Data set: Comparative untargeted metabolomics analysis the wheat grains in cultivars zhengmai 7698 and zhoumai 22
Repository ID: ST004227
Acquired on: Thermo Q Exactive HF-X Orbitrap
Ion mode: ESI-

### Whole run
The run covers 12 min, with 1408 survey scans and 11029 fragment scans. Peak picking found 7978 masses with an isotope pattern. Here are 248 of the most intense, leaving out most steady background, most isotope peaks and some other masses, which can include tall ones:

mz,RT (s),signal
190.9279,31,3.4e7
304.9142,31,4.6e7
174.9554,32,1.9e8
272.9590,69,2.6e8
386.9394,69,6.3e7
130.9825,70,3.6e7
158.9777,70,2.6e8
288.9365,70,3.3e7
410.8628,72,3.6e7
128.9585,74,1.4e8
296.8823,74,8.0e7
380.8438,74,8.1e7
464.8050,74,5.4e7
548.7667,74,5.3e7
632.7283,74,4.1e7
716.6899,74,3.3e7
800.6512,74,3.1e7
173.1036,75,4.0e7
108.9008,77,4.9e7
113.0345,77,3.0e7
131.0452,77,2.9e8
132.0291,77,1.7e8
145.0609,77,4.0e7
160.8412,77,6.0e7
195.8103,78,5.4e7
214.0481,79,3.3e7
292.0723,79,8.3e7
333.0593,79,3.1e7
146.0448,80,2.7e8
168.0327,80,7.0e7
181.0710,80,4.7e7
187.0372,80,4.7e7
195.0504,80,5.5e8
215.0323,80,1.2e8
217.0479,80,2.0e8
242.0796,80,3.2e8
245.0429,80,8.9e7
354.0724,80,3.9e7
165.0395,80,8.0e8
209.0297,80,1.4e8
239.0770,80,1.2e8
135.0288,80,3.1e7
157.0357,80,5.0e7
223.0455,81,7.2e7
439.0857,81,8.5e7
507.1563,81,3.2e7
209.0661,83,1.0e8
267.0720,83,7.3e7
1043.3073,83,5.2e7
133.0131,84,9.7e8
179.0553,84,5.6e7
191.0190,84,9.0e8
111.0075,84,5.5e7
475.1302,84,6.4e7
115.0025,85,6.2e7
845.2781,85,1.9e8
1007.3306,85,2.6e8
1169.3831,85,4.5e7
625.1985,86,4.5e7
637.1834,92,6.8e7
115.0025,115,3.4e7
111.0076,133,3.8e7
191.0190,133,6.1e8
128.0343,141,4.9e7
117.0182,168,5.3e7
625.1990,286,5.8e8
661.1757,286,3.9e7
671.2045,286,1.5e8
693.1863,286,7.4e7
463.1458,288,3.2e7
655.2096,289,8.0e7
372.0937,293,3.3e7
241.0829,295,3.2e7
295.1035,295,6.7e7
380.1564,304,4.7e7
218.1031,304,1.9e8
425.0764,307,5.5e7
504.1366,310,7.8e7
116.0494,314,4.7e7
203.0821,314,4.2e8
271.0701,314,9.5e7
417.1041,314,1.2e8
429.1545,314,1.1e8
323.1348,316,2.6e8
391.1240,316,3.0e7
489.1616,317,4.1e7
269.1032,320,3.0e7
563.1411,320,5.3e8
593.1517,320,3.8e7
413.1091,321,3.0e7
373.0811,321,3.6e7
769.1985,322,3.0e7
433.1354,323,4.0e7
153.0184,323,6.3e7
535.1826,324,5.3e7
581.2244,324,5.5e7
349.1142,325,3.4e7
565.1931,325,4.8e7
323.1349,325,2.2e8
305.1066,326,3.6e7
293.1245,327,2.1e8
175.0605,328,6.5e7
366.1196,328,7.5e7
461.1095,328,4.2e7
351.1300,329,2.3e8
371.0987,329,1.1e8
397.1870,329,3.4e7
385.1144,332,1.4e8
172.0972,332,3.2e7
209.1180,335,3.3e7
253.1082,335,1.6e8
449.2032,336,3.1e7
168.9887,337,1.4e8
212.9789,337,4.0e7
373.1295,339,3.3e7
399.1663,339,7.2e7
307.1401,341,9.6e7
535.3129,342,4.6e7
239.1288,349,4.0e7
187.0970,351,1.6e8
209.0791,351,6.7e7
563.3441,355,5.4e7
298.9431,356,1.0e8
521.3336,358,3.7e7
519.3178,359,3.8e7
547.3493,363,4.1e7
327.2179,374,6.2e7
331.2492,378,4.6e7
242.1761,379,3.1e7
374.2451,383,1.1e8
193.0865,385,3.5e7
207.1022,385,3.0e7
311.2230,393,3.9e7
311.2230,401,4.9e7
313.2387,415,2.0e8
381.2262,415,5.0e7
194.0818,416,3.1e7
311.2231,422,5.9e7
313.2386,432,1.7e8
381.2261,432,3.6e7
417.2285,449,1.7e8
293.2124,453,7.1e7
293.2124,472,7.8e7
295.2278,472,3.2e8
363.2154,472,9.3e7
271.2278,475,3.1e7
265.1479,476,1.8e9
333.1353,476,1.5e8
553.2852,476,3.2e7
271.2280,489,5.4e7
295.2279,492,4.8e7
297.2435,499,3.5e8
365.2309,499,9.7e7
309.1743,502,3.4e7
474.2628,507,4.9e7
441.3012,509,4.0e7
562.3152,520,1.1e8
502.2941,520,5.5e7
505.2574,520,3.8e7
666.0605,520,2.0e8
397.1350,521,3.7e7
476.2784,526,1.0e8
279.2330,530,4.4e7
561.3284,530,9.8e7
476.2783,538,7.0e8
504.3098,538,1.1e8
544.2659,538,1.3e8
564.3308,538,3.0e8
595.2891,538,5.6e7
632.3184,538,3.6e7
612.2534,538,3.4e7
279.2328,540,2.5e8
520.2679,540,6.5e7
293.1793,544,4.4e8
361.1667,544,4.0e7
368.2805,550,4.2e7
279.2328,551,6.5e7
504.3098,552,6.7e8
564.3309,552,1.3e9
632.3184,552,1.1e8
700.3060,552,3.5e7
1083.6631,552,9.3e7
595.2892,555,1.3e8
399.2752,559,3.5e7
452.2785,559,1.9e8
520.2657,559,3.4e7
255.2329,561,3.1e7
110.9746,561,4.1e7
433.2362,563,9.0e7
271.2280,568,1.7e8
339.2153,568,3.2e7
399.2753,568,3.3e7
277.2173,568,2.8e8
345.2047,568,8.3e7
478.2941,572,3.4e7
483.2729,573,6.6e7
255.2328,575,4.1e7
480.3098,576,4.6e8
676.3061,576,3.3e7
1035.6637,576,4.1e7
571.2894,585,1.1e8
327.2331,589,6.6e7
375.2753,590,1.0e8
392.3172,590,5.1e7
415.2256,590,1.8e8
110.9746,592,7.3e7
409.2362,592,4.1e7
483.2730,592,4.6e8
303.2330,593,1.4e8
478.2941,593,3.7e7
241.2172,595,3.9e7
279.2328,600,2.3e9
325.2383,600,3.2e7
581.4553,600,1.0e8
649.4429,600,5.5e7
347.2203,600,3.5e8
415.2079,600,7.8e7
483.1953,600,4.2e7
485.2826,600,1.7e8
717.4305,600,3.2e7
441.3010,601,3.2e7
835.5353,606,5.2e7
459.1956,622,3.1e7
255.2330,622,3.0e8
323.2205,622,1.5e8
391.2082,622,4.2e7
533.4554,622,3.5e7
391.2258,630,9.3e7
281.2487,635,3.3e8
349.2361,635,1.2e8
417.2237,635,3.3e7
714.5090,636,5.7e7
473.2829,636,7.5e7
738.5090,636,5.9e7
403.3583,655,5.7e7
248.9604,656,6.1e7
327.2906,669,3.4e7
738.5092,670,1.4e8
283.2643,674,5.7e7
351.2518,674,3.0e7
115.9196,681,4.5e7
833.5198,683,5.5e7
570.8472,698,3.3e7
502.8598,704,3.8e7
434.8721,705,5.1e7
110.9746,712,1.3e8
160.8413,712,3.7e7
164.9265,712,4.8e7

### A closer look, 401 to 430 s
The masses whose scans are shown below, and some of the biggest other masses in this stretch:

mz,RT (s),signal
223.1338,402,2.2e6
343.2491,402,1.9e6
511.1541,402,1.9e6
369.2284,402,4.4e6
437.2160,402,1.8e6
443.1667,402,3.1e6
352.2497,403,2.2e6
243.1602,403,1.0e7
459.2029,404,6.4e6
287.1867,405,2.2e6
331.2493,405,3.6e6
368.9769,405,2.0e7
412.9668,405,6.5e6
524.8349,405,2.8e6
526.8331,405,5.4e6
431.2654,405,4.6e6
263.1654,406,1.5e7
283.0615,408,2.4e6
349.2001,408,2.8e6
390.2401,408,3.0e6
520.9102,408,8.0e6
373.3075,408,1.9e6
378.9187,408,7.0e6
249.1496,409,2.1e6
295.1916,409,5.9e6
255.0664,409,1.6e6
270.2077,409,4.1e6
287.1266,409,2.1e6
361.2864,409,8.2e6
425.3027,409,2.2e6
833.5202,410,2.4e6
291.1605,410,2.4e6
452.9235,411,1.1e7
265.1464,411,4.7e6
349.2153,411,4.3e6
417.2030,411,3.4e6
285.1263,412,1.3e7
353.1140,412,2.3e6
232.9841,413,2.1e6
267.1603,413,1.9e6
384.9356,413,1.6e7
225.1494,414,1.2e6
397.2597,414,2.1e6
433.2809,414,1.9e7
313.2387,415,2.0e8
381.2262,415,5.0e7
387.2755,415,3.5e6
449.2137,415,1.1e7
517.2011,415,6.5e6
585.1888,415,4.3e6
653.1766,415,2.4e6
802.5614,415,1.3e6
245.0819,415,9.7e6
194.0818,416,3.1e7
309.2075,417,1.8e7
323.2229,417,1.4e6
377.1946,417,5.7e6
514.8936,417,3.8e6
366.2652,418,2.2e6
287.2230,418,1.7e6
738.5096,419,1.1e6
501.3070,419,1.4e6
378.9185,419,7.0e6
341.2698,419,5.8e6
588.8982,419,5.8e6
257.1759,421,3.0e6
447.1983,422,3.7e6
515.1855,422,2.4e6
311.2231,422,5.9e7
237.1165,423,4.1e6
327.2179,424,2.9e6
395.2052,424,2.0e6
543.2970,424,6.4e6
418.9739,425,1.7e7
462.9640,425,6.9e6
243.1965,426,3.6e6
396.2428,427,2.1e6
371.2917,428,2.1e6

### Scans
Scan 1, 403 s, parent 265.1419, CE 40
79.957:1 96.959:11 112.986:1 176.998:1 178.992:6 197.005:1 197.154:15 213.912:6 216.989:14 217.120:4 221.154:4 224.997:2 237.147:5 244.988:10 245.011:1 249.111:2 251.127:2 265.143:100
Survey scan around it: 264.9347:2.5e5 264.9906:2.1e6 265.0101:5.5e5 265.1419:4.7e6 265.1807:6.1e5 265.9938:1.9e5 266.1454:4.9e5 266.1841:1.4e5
Best ion formula, uncertain: C15H21O4-.

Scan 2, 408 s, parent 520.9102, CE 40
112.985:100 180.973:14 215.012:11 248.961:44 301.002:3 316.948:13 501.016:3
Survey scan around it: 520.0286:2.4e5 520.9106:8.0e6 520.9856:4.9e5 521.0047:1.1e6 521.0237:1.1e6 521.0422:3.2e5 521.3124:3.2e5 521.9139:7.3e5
Reads as inorganic or metal-containing ion. Estimated probability 0.80.

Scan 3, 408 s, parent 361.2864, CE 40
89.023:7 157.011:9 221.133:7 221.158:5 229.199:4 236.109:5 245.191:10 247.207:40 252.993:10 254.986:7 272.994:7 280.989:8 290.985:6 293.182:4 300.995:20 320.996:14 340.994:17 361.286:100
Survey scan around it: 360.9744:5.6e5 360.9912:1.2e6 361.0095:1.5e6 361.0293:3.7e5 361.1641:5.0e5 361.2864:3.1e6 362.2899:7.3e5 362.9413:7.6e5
No confident match or formula. The spectrum may be mixed.

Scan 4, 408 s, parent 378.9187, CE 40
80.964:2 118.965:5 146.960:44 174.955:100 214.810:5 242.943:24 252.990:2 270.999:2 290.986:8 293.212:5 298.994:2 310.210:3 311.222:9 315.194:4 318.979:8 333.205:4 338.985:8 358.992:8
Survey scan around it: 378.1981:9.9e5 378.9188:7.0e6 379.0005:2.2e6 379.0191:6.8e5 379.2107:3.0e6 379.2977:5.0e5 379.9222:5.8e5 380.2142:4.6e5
Reads as inorganic or metal-containing ion. Estimated probability 0.80. The spectrum may be mixed.

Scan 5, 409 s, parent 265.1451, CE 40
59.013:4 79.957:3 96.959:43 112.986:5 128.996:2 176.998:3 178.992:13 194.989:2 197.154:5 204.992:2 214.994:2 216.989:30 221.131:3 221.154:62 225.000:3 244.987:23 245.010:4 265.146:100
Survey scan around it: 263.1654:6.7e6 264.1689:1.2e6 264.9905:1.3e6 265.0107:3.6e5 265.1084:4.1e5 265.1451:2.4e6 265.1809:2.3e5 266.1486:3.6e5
Losses from the precursor: CO2 to 221.154. The spectrum may be mixed.

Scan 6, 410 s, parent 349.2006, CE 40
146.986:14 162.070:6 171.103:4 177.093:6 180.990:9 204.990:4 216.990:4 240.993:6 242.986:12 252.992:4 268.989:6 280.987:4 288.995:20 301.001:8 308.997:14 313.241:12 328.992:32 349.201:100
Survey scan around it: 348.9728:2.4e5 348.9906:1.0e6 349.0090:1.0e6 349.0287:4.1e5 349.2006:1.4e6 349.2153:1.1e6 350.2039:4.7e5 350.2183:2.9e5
Best ion formula, uncertain: C20H29O5-. The spectrum may be mixed.

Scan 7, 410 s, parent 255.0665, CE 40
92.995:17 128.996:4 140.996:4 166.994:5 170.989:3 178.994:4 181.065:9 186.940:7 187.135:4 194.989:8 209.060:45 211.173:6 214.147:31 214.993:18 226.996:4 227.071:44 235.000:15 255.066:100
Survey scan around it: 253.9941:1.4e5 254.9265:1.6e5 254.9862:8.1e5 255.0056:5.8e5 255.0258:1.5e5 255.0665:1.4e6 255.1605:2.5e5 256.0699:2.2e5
Losses from the precursor: CH2O2 to 209.060. The spectrum may be mixed.

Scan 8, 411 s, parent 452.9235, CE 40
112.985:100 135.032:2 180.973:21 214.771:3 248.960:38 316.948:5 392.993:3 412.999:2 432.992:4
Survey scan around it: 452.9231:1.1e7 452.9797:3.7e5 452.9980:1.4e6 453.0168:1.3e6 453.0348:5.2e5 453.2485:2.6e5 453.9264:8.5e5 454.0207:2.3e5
Reads as inorganic or metal-containing ion. Estimated probability 0.80.

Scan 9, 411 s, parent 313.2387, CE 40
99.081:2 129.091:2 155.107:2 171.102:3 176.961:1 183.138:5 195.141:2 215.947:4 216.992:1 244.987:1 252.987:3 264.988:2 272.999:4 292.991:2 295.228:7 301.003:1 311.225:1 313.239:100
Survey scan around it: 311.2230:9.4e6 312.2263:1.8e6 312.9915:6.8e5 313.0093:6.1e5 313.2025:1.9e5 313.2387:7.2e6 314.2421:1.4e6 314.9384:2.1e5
Not annotated.

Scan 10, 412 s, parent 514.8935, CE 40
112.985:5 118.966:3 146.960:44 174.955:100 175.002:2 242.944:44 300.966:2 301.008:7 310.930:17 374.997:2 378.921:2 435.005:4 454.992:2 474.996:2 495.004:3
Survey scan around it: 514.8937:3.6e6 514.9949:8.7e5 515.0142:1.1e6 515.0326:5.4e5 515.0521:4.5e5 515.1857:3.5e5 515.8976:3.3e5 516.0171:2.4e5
Reads as inorganic or metal-containing ion. This scan alone may not settle the call. Estimated probability 0.78. The spectrum may be mixed.

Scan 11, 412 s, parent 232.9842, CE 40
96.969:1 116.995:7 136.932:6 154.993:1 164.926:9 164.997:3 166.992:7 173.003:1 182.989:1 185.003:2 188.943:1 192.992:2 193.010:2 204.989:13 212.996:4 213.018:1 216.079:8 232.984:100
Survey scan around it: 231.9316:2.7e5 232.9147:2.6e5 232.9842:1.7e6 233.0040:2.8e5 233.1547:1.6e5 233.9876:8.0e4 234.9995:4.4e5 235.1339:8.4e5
Best ion formula, uncertain: C7F7O-.

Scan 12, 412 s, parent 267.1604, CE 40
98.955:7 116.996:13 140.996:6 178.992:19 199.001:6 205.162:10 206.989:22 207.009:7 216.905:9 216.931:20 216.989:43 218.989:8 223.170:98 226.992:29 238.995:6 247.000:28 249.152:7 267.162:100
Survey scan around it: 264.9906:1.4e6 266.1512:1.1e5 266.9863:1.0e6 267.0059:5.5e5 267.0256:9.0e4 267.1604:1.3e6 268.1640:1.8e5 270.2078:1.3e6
Best ion formula, uncertain: C15H23O4-. The spectrum may be mixed.

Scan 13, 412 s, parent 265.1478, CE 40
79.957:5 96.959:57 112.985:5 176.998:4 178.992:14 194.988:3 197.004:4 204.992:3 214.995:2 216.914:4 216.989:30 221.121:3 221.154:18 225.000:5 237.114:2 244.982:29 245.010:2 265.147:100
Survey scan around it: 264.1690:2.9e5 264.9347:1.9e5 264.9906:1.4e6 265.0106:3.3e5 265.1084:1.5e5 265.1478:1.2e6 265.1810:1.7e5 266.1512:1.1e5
[M-H]- of C12H26O4S; probably Dodecyl sulfate, CCCCCCCCCCCCOS(=O)(=O)O or a near isomer. The spectrum may be mixed.

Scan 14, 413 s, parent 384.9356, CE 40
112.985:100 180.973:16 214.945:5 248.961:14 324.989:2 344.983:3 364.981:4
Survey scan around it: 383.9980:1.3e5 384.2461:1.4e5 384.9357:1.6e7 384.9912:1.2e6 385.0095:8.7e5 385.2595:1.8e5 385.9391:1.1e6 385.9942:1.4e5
Reads as salt cluster ion (C6O6F9Na2-). Estimated probability 0.96.

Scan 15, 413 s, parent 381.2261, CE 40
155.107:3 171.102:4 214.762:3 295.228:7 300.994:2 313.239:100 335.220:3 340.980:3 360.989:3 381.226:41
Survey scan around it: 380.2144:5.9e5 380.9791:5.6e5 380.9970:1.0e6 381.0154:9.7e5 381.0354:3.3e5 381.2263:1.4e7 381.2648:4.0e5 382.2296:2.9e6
Ion formula C19H34NaO6-; adduct and structure open. This ion alone may not settle the call.

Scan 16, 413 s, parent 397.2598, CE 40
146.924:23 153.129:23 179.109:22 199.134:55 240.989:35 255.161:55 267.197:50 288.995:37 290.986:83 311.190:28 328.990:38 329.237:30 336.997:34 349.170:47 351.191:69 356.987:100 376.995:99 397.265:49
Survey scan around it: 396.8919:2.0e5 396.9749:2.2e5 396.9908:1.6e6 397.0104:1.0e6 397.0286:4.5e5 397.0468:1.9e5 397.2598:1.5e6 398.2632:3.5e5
No confident match or formula. The spectrum may be mixed.

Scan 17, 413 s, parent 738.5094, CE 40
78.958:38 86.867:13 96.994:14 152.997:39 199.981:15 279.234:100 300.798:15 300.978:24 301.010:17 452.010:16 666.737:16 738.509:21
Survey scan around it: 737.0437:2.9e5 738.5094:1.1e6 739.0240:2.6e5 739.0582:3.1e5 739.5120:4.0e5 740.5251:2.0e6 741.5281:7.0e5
Best ion formula, uncertain: C41H73NO8P-. This scan alone may not settle the call.

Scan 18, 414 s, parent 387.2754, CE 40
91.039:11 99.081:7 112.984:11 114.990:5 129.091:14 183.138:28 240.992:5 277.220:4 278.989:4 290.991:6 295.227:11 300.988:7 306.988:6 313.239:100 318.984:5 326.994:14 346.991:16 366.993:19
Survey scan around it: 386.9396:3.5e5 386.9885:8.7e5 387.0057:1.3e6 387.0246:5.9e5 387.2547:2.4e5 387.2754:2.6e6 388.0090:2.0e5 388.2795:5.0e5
Ion formula C21H39O6-; adduct and structure open. The spectrum may be mixed.

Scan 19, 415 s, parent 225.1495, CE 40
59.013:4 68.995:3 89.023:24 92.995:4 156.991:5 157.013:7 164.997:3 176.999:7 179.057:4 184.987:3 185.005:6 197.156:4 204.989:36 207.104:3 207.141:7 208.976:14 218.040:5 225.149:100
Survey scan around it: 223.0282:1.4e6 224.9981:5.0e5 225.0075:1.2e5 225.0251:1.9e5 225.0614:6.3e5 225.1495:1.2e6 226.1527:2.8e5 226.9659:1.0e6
Best ion formula, uncertain: C13H21O3-. This ion alone may not settle the call. The spectrum may be mixed.

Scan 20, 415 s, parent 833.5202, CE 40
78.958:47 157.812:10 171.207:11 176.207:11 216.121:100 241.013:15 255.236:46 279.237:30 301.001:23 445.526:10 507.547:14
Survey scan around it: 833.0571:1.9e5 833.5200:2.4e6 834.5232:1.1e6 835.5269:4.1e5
Best ion formula, uncertain: C43H78O13P-. Some main peaks are unassigned, so the spectrum may be mixed.

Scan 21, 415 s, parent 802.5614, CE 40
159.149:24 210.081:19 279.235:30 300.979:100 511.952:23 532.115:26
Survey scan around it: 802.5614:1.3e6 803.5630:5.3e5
Best ion formula, uncertain: C43H81NO10P-.

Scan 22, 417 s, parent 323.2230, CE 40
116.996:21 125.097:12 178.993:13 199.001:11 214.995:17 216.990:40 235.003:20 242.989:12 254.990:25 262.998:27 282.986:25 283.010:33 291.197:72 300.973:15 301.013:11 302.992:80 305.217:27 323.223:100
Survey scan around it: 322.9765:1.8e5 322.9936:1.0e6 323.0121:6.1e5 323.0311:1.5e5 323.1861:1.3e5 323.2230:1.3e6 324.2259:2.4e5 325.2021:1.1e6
No annotation. The spectrum may be mixed.

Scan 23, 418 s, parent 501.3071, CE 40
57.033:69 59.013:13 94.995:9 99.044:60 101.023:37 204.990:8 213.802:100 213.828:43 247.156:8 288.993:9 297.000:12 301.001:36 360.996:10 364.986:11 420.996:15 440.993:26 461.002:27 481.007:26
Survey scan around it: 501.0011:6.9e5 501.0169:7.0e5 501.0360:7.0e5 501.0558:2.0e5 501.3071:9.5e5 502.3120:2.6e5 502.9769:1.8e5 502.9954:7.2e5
Best ion formula, uncertain: C26H45O9-. This scan alone may not settle the call. Some main peaks are unassigned, so the spectrum may be mixed. The spectrum may be mixed.

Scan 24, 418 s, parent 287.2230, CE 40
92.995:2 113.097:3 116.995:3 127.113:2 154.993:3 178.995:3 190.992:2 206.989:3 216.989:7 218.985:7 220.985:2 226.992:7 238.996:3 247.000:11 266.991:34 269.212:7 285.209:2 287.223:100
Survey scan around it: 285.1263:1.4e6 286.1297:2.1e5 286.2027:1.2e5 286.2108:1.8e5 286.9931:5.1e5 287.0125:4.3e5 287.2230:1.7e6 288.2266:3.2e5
No confident match or formula.

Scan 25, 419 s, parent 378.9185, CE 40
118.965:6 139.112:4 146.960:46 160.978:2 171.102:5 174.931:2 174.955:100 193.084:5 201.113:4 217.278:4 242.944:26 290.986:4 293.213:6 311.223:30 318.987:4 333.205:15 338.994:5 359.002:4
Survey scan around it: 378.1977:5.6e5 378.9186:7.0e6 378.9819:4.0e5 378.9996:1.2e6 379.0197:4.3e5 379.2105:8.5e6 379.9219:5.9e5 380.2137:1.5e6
Reads as inorganic or metal-containing ion. Estimated probability 0.80. The spectrum may be mixed.

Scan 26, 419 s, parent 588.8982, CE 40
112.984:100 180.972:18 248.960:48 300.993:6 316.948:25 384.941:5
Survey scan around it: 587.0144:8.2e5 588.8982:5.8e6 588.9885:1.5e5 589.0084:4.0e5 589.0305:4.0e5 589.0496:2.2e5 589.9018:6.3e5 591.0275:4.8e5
Reads as inorganic or metal-containing ion. Estimated probability 0.80.

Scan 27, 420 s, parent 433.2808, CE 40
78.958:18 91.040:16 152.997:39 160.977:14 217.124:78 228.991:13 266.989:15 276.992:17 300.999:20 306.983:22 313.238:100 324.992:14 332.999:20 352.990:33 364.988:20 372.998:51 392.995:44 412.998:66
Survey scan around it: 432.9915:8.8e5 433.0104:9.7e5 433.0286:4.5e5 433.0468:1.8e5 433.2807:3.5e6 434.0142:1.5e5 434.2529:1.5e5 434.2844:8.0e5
Best ion formula, uncertain: C22H41O8-. Some main peaks are unassigned, so the spectrum may be mixed.

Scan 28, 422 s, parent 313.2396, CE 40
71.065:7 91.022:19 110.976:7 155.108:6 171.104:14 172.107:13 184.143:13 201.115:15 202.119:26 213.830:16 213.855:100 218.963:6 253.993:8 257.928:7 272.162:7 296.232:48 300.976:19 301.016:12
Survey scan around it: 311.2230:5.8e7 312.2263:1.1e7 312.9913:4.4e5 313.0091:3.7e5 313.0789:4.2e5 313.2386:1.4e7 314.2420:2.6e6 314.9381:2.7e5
Best ion formula, uncertain: C18H33O4-. This scan alone may not settle the call. Some main peaks are unassigned, so the spectrum may be mixed.

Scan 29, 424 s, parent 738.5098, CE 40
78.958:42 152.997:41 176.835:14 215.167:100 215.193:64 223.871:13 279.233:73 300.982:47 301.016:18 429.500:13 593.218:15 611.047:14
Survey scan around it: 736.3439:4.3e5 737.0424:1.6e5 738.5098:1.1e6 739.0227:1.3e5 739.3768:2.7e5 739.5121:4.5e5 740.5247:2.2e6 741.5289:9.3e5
Ion formula C41H73NO8P-; adduct and structure open. This scan alone may not settle the call.

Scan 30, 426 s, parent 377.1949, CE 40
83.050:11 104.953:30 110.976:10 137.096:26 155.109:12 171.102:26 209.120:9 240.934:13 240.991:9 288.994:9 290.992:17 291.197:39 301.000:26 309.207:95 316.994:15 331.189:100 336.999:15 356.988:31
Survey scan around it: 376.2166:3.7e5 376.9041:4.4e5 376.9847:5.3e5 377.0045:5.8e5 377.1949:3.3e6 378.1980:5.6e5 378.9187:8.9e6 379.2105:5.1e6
Ion formula C19H30NaO6-; adduct and structure open. This ion alone may not settle the call.

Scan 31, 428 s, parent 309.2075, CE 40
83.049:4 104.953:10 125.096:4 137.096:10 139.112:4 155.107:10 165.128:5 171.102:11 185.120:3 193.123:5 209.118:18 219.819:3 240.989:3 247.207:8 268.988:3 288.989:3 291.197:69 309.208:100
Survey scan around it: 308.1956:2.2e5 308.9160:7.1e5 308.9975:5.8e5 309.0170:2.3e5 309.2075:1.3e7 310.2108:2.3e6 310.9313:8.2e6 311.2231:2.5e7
Unassigned.

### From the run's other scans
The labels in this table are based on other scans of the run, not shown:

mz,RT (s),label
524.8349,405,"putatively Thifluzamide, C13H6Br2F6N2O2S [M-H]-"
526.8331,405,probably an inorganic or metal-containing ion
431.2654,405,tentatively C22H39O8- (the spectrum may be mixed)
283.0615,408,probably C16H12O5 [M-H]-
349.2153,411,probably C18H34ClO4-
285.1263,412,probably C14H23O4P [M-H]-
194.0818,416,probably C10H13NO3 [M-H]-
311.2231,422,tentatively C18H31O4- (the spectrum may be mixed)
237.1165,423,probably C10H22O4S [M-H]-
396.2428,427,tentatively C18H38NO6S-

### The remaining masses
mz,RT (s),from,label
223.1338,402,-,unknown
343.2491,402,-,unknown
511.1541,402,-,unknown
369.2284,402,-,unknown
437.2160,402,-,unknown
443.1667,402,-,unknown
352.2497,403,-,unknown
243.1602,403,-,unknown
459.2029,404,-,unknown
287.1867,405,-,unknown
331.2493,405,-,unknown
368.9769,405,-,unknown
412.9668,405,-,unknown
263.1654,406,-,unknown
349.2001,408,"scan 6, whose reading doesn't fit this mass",unknown
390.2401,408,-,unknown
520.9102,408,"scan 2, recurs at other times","probably an inorganic or metal-containing ion (perhaps background, or a peak's tail)"
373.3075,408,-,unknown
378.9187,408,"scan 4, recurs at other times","probably an inorganic or metal-containing ion (perhaps background, or a peak's tail)"
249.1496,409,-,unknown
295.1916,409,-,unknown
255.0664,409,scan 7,unknown
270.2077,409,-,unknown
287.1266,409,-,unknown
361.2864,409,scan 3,unknown
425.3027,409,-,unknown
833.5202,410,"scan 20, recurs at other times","tentatively C43H78O13P- (the spectrum may be mixed) (perhaps background, or a peak's tail)"
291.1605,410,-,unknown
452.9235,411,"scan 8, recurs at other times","probably an inorganic or metal-containing ion (perhaps background, or a peak's tail)"
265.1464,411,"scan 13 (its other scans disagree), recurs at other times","likely Dodecyl sulfate or an isomer, C12H26O4S [M-H]- (the spectrum may be mixed), usually a lab contaminant (perhaps background, or a peak's tail)"
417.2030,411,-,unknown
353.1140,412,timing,probably [M-H+HCOONa]- of the molecule that gives 285.1263 (C14H23O4P)
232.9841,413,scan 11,tentatively C7F7O-
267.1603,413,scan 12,tentatively C15H23O4- (the spectrum may be mixed)
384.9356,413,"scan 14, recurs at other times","probably a salt cluster ion (perhaps background, or a peak's tail)"
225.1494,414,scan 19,tentatively C13H21O3- (the spectrum may be mixed)
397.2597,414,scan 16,unknown
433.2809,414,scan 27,tentatively C22H41O8- (the spectrum may be mixed)
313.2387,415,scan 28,tentatively C18H33O4- (the spectrum may be mixed)
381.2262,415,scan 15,probably C19H34NaO6-
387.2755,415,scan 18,probably C21H39O6- (the spectrum may be mixed)
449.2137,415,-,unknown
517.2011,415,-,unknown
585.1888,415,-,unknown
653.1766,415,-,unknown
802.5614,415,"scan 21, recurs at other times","tentatively C43H81NO10P- (perhaps background, or a peak's tail)"
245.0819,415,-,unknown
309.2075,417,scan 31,unknown
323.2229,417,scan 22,unknown
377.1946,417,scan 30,probably C19H30NaO6-
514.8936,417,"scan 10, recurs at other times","probably an inorganic or metal-containing ion (perhaps background, or a peak's tail)"
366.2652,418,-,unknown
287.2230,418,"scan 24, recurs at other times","unknown (perhaps background, or a peak's tail)"
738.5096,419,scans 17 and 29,tentatively C41H73NO8P-
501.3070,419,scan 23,tentatively C26H45O9- (the spectrum may be mixed)
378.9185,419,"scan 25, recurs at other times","probably an inorganic or metal-containing ion (perhaps background, or a peak's tail)"
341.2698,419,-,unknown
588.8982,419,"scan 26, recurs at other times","probably an inorganic or metal-containing ion (perhaps background, or a peak's tail)"
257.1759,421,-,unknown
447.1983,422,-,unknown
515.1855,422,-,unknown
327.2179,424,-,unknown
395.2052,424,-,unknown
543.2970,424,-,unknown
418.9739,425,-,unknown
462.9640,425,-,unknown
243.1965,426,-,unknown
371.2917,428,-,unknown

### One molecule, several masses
- At 412 s, 2 masses probably come from one molecule, C14H23O4P: 285.1263 [M-H]- and 353.1140 [M-H+HCOONa]-.